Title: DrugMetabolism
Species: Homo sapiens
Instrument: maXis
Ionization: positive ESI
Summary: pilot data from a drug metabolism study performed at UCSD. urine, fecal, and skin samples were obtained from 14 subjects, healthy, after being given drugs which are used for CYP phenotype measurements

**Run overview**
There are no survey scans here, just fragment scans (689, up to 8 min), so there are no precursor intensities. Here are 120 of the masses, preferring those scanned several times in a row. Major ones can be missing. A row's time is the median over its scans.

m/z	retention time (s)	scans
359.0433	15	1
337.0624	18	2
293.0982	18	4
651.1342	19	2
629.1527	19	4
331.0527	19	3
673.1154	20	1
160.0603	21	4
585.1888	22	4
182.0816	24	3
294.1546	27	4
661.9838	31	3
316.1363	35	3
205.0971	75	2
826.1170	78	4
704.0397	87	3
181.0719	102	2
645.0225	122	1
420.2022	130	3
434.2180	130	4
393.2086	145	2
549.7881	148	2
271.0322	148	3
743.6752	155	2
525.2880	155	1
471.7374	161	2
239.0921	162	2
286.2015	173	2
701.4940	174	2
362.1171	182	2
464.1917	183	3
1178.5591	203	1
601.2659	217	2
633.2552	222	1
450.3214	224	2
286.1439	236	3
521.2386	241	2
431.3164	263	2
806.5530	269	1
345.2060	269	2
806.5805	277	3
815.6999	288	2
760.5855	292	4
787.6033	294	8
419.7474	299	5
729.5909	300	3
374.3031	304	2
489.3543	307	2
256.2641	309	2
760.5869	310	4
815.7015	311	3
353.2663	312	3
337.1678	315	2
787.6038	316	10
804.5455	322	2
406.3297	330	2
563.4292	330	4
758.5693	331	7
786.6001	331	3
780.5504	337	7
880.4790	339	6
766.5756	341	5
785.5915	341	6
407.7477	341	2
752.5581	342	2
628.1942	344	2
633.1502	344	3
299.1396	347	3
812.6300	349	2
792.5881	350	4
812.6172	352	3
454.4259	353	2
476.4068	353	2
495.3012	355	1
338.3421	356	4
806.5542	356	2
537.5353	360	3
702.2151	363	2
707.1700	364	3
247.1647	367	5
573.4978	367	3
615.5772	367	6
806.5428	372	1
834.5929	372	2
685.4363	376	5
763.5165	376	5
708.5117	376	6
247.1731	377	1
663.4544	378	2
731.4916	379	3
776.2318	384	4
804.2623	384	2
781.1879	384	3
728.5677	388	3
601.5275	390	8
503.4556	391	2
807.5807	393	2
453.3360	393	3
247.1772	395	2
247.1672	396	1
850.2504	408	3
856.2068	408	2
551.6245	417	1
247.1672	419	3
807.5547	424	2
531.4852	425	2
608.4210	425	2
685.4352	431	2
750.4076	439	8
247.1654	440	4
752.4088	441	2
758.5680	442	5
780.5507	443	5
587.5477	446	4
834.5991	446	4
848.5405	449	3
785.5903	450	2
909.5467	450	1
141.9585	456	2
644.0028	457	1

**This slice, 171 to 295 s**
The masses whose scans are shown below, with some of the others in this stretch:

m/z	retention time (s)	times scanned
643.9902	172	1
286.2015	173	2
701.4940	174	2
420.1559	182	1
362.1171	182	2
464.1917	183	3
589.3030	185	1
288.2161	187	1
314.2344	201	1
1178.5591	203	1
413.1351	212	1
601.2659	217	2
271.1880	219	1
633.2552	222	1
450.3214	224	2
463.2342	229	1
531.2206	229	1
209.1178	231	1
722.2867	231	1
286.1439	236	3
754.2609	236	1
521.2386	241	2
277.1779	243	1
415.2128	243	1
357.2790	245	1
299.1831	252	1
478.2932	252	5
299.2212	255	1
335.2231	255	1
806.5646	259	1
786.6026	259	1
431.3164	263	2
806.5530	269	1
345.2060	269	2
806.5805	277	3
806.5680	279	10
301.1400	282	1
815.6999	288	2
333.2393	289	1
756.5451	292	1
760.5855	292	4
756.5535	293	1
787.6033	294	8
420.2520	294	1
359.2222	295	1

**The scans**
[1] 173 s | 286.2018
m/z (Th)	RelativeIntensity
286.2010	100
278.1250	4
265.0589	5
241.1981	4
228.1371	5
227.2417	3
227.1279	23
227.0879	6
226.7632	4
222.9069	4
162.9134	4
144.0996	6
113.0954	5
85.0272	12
[M+H]+ of CAR 8:1, C15H27NO4 (rule-based lipid annotation).
Annotated peaks: 85.0272 C4H5O2+; 113.0954 C7H13O+; 144.0996 C7H14NO2+; 227.1279 C12H19O4+ (C3H9N lost); 286.2010 C15H28NO4+ precursor

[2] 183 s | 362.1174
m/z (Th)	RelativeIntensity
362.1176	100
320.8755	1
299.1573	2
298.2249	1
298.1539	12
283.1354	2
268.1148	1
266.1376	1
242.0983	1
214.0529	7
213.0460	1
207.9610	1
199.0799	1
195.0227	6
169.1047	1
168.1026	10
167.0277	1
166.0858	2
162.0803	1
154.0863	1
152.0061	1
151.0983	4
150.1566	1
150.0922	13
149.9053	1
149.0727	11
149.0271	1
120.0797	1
Omeprazole sulfone, COc1ccc2nc(S(=O)(=O)Cc3ncc(C)c(OC)c3C)[nH]c2c1; C17H19N3O4S, [M+H]+. No standard was run. Class: Benzimidazoles.
Annotated peaks: 120.0797 C8H10N+; 149.0271 C5H9O3S+; 149.0727 C5H13N2OS+; 150.0922 C9H12NO+; 154.0863 C8H12NO2+; 166.0858 C9H12NO2+; 167.0277 C7H7N2OS+; 168.1026 C9H14NO2+; 199.0799 C10H15O2S+; 214.0529 C9H12NO3S+; 242.0983 C15H16NS+; 298.1539 C17H20N3O2+ (O2S lost); 362.1176 C17H20N3O4S+ precursor
Possible structures for C17H19N3O4S [M+H]+ (probability): Omeprazole sulfone, COc1ccc2nc(S(=O)(=O)Cc3ncc(C)c(OC)c3C)[nH]c2c1 (0.93); other (0.07)

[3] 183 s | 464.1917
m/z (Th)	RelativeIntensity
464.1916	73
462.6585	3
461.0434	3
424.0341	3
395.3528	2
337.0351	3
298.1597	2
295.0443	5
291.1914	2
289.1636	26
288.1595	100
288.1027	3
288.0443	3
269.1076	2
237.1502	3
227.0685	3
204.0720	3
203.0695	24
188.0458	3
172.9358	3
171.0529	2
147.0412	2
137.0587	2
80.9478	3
Likely formula C23H29NO9 ([M+H]+, ion C23H30NO9+). Class: Organooxygen compounds.
Annotated peaks: 203.0695 C12H11O3+; 288.1595 C17H22NO3+; 295.0443 C13H11O8+; 464.1916 C23H30NO9+ precursor
Possible structures for C23H29NO9 [M+H]+ (probability): COc1cc(C=CC=CC(=O)N2CCCCC2)ccc1OC1OC(C(=O)O)C(O)C(O)C1O (in silico) (0.20); other (0.80)

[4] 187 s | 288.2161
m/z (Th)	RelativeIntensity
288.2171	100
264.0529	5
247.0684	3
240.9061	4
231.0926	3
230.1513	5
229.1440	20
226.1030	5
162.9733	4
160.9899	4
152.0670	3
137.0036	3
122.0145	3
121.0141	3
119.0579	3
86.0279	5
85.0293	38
The ion is C15H30NO4+. Class: Fatty Acyls.
Annotated peaks: 85.0293 C4H5O2+; 229.1440 C12H21O4+ (C3H9N lost); 288.2171 C15H30NO4+ precursor

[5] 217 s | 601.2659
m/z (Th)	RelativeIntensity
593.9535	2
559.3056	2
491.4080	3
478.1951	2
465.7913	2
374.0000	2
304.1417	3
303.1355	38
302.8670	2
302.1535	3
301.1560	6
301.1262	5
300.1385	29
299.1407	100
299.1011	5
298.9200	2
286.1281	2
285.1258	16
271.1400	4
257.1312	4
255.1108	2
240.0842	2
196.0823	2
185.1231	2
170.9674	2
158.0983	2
The ion is C33H37N4O7+. Class: Tetrapyrroles and derivatives.
Annotated peaks: 285.1258 C21H17O+; 299.1011 C16H15N2O4+; 300.1385 C21H18NO+

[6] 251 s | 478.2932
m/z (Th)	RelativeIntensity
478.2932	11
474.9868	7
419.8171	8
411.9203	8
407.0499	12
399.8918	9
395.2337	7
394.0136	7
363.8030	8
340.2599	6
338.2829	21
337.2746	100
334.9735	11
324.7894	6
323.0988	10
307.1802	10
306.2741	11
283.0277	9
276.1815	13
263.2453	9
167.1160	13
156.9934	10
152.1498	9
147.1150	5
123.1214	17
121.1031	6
Level 3: LPE 18:2 | C23H44NO7P | [M+H]+. The chain is known only by its carbons and double bonds.
Annotated peaks: 147.1150 C11H15+; 337.2746 C21H37O3+; 338.2829 C17H41NO3P+; 340.2599 C16H39NO4P+; 395.2337 C22H36O4P+; 478.2932 C23H45NO7P+ precursor

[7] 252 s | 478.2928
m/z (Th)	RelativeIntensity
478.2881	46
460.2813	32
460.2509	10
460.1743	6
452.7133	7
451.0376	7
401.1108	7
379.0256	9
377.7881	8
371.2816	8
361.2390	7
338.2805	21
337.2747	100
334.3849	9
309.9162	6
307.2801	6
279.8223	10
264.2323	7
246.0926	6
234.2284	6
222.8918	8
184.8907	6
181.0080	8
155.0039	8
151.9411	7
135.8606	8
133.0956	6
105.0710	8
Level 3: LPE 18:2 | C23H44NO7P | [M+H]+.
Annotated peaks: 105.0710 C8H9+; 264.2323 C17H30NO+; 337.2747 C21H37O3+; 361.2390 C22H33O4+; 460.2813 C23H43NO6P+ (H2O lost); 478.2881 C23H45NO7P+ precursor

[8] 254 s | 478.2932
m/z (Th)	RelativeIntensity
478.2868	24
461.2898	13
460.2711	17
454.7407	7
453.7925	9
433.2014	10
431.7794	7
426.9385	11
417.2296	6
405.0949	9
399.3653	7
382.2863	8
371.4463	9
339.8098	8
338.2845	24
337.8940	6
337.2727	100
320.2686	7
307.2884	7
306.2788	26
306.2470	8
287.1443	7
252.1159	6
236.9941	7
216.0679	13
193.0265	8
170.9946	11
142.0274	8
Fragments are those of a lysophosphatidylethanolamine. Mass fits LPE 18:2, C23H44NO7P, as [M+H]+.
Annotated peaks: 306.2788 C20H36NO+; 337.2727 C21H37O3+; 478.2868 C23H45NO7P+ precursor

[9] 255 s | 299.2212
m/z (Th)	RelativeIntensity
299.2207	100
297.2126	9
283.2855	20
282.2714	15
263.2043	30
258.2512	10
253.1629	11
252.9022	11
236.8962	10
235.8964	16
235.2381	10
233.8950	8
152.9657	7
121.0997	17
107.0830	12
Best ion formula, uncertain: C13H27N6O2+. This spectrum alone may not be enough to confirm it.

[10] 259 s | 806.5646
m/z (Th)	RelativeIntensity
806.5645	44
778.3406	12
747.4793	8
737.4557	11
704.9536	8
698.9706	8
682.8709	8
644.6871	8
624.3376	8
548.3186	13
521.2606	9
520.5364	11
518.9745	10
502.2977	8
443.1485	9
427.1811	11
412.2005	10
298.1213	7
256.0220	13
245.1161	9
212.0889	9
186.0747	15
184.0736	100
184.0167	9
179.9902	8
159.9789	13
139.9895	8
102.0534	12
Level 3: PC 38:6 | C46H80NO8P | [M+H]+.
Annotated peaks: 102.0534 C4H8NO2+; 159.9789 C4H3NO4P+; 184.0167 C7H7NO3P+; 186.0747 C8H12NO4+; 212.0889 C10H14NO4+; 521.2606 C28H42O7P+; 806.5645 C46H81NO8P+ precursor

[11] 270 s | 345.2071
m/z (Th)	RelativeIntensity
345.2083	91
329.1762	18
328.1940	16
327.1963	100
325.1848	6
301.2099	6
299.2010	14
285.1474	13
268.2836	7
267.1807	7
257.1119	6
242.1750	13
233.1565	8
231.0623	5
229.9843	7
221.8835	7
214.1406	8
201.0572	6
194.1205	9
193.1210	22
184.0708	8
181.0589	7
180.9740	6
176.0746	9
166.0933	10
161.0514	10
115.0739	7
The ion is C21H29O4+.
Annotated peaks: 115.0739 C6H11O2+; 193.1210 C12H17O2+; 231.0623 C13H11O4+; 285.1474 C18H21O3+ (C3H8O lost); 299.2010 C20H27O2+ (CH2O2 lost); 327.1963 C21H27O3+ (H2O lost); 329.1762 C20H25O4+ (CH4 lost); 345.2083 C21H29O4+ precursor
Possible structures for C21H28O4 [M+H]+ (probability): 11-Nor-9-carboxy-.DELTA.9-THC, CCCCCc1cc(O)c2c(c1)OC(C)(C)C1CCC(C(=O)O)=CC21 (0.07); 21-hydroxypregn-4-ene-3,11,20-trione, CC12CCC(=O)C=C1CCC1C2C(=O)CC2(C)C(C(=O)CO)CCC12 (0.05); other (0.88)

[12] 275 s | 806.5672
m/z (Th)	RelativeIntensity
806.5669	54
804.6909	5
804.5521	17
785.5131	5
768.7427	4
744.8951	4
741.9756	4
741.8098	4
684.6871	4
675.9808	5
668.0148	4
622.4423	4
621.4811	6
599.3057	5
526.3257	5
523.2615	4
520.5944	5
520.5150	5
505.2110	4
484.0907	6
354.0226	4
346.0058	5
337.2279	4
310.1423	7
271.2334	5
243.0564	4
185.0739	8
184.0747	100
PC 38:6, C46H80NO8P, [M+H]+; phosphatidylcholine by its class-specific fragments.
Annotated peaks: 184.0747 C12H10NO+; 526.3257 C28H49NO6P+; 806.5669 C46H81NO8P+ precursor

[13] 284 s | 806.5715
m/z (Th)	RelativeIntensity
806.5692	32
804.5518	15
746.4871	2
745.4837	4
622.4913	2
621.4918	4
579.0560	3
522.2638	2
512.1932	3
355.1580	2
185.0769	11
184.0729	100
Level 3: PC 38:6 | C46H80NO8P | [M+H]+.

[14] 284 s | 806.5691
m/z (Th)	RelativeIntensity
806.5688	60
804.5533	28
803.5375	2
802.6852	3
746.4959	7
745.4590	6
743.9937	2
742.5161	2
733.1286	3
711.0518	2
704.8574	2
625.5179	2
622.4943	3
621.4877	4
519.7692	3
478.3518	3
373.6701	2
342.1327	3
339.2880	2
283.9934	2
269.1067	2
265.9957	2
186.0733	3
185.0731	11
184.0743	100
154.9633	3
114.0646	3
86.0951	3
phosphatidylcholine; PC 38:6; C46H80NO8P; [M+H]+.

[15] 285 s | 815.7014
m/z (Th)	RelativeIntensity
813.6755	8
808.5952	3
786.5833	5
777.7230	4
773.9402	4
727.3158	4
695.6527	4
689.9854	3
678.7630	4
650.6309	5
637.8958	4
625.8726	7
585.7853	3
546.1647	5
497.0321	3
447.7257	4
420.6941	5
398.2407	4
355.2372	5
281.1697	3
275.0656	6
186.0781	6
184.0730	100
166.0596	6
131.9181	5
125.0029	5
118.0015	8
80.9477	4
Fragments are those of a sphingomyelin. Mass fits SM 42:1;O2, C47H95N2O6P, as [M+H]+.
Annotated peaks: 398.2407 C21H37NO4P+

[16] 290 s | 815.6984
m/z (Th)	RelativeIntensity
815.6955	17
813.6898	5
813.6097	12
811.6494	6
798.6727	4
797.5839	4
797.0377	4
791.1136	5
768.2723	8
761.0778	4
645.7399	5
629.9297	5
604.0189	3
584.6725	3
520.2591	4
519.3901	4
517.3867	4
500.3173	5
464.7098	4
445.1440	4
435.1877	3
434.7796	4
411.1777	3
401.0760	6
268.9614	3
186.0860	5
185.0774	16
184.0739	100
Lipid: SM 42:1;O2 (C47H95N2O6P, [M+H]+). Sum composition; the individual chains are not resolved.
Annotated peaks: 519.3901 C27H56N2O5P+

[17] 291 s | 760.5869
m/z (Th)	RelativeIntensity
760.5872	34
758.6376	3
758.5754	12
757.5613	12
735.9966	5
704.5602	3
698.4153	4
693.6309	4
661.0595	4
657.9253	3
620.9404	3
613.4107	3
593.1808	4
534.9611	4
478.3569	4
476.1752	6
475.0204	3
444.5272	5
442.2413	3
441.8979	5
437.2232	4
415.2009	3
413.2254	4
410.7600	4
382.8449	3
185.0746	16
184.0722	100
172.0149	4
phosphatidylcholine; PC 34:1; C42H82NO8P; [M+H]+.
Annotated peaks: 184.0722 C5H15NO4P+; 760.5872 C42H83NO8P+ precursor

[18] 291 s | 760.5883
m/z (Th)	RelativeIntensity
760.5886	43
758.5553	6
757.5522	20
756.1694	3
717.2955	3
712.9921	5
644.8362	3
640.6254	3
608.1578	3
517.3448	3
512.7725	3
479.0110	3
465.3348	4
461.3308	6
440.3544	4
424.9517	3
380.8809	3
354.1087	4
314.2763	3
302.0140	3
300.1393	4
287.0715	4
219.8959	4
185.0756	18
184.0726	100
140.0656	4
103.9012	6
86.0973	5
Level 3: PC 34:1 | C42H82NO8P | [M+H]+.
Annotated peaks: 86.0973 C5H12N+; 184.0726 C5H15NO4P+; 465.3348 C24H50O6P+; 760.5886 C42H83NO8P+ precursor

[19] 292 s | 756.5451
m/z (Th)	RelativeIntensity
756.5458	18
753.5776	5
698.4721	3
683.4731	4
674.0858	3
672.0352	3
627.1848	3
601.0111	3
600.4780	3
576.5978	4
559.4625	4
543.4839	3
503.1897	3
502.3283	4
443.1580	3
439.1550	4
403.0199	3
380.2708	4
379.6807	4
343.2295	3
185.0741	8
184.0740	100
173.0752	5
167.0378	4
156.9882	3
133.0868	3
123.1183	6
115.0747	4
Tentatively the lipid PC 34:3 (C42H78NO8P, [M+H]+). This scan alone may not settle the call.
Annotated peaks: 115.0747 C6H11O2+; 756.5458 C42H79NO8P+ precursor

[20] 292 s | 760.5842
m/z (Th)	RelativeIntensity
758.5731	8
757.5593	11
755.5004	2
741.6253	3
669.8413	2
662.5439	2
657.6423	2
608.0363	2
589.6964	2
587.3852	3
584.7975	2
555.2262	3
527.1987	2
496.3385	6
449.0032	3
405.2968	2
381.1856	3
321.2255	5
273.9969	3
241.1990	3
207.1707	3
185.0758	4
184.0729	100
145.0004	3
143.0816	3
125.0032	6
PC 34:1, C42H82NO8P, [M+H]+; phosphatidylcholine by its class-specific fragments.
Annotated peaks: 184.0729 C5H15NO4P+; 496.3385 C24H51NO7P+

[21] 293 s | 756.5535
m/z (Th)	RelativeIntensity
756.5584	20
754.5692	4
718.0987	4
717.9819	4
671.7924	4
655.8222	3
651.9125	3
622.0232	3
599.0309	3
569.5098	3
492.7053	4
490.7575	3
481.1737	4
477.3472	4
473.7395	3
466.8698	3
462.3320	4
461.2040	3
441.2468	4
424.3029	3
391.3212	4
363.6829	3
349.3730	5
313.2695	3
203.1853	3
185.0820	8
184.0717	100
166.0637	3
Level 3: PC 34:3 | C42H78NO8P | [M+H]+.
Annotated peaks: 184.0717 C5H15NO4P+; 391.3212 C25H43O3+; 462.3320 C24H49NO5P+; 477.3472 C29H50O3P+; 756.5584 C42H79NO8P+ precursor

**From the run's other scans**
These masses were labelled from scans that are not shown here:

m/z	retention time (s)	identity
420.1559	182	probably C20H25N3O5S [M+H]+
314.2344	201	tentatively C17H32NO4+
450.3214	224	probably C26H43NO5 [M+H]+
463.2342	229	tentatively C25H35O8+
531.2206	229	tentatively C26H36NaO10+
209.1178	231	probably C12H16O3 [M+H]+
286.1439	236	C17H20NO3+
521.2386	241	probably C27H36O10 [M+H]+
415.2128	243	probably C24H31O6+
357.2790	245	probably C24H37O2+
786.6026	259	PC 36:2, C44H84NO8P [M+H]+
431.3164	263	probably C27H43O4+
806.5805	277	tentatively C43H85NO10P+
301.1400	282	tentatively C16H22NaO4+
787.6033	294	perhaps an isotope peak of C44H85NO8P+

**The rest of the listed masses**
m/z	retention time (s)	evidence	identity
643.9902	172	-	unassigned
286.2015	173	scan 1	CAR 8:1, C15H27NO4 [M+H]+
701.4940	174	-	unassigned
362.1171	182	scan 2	Omeprazole sulfone, C17H19N3O4S [M+H]+
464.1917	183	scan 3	probably C23H29NO9 [M+H]+
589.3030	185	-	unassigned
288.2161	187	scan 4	C15H30NO4+
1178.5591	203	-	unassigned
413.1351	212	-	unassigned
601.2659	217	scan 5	C33H37N4O7+
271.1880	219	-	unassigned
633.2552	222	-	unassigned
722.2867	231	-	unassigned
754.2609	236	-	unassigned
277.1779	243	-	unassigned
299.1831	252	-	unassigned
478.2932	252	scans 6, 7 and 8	LPE 18:2, C23H44NO7P [M+H]+
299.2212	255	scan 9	tentatively C13H27N6O2+
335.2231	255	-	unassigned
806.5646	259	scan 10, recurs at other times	PC 38:6, C46H80NO8P [M+H]+ (perhaps background, or a peak's tail)
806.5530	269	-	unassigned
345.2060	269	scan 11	C21H29O4+
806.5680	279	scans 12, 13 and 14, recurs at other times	PC 38:6, C46H80NO8P [M+H]+ (perhaps background, or a peak's tail)
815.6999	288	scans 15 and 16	SM 42:1;O2, C47H95N2O6P [M+H]+
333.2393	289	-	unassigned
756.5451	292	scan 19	tentatively PC 34:3, C42H78NO8P [M+H]+
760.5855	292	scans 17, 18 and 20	PC 34:1, C42H82NO8P [M+H]+
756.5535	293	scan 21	PC 34:3, C42H78NO8P [M+H]+
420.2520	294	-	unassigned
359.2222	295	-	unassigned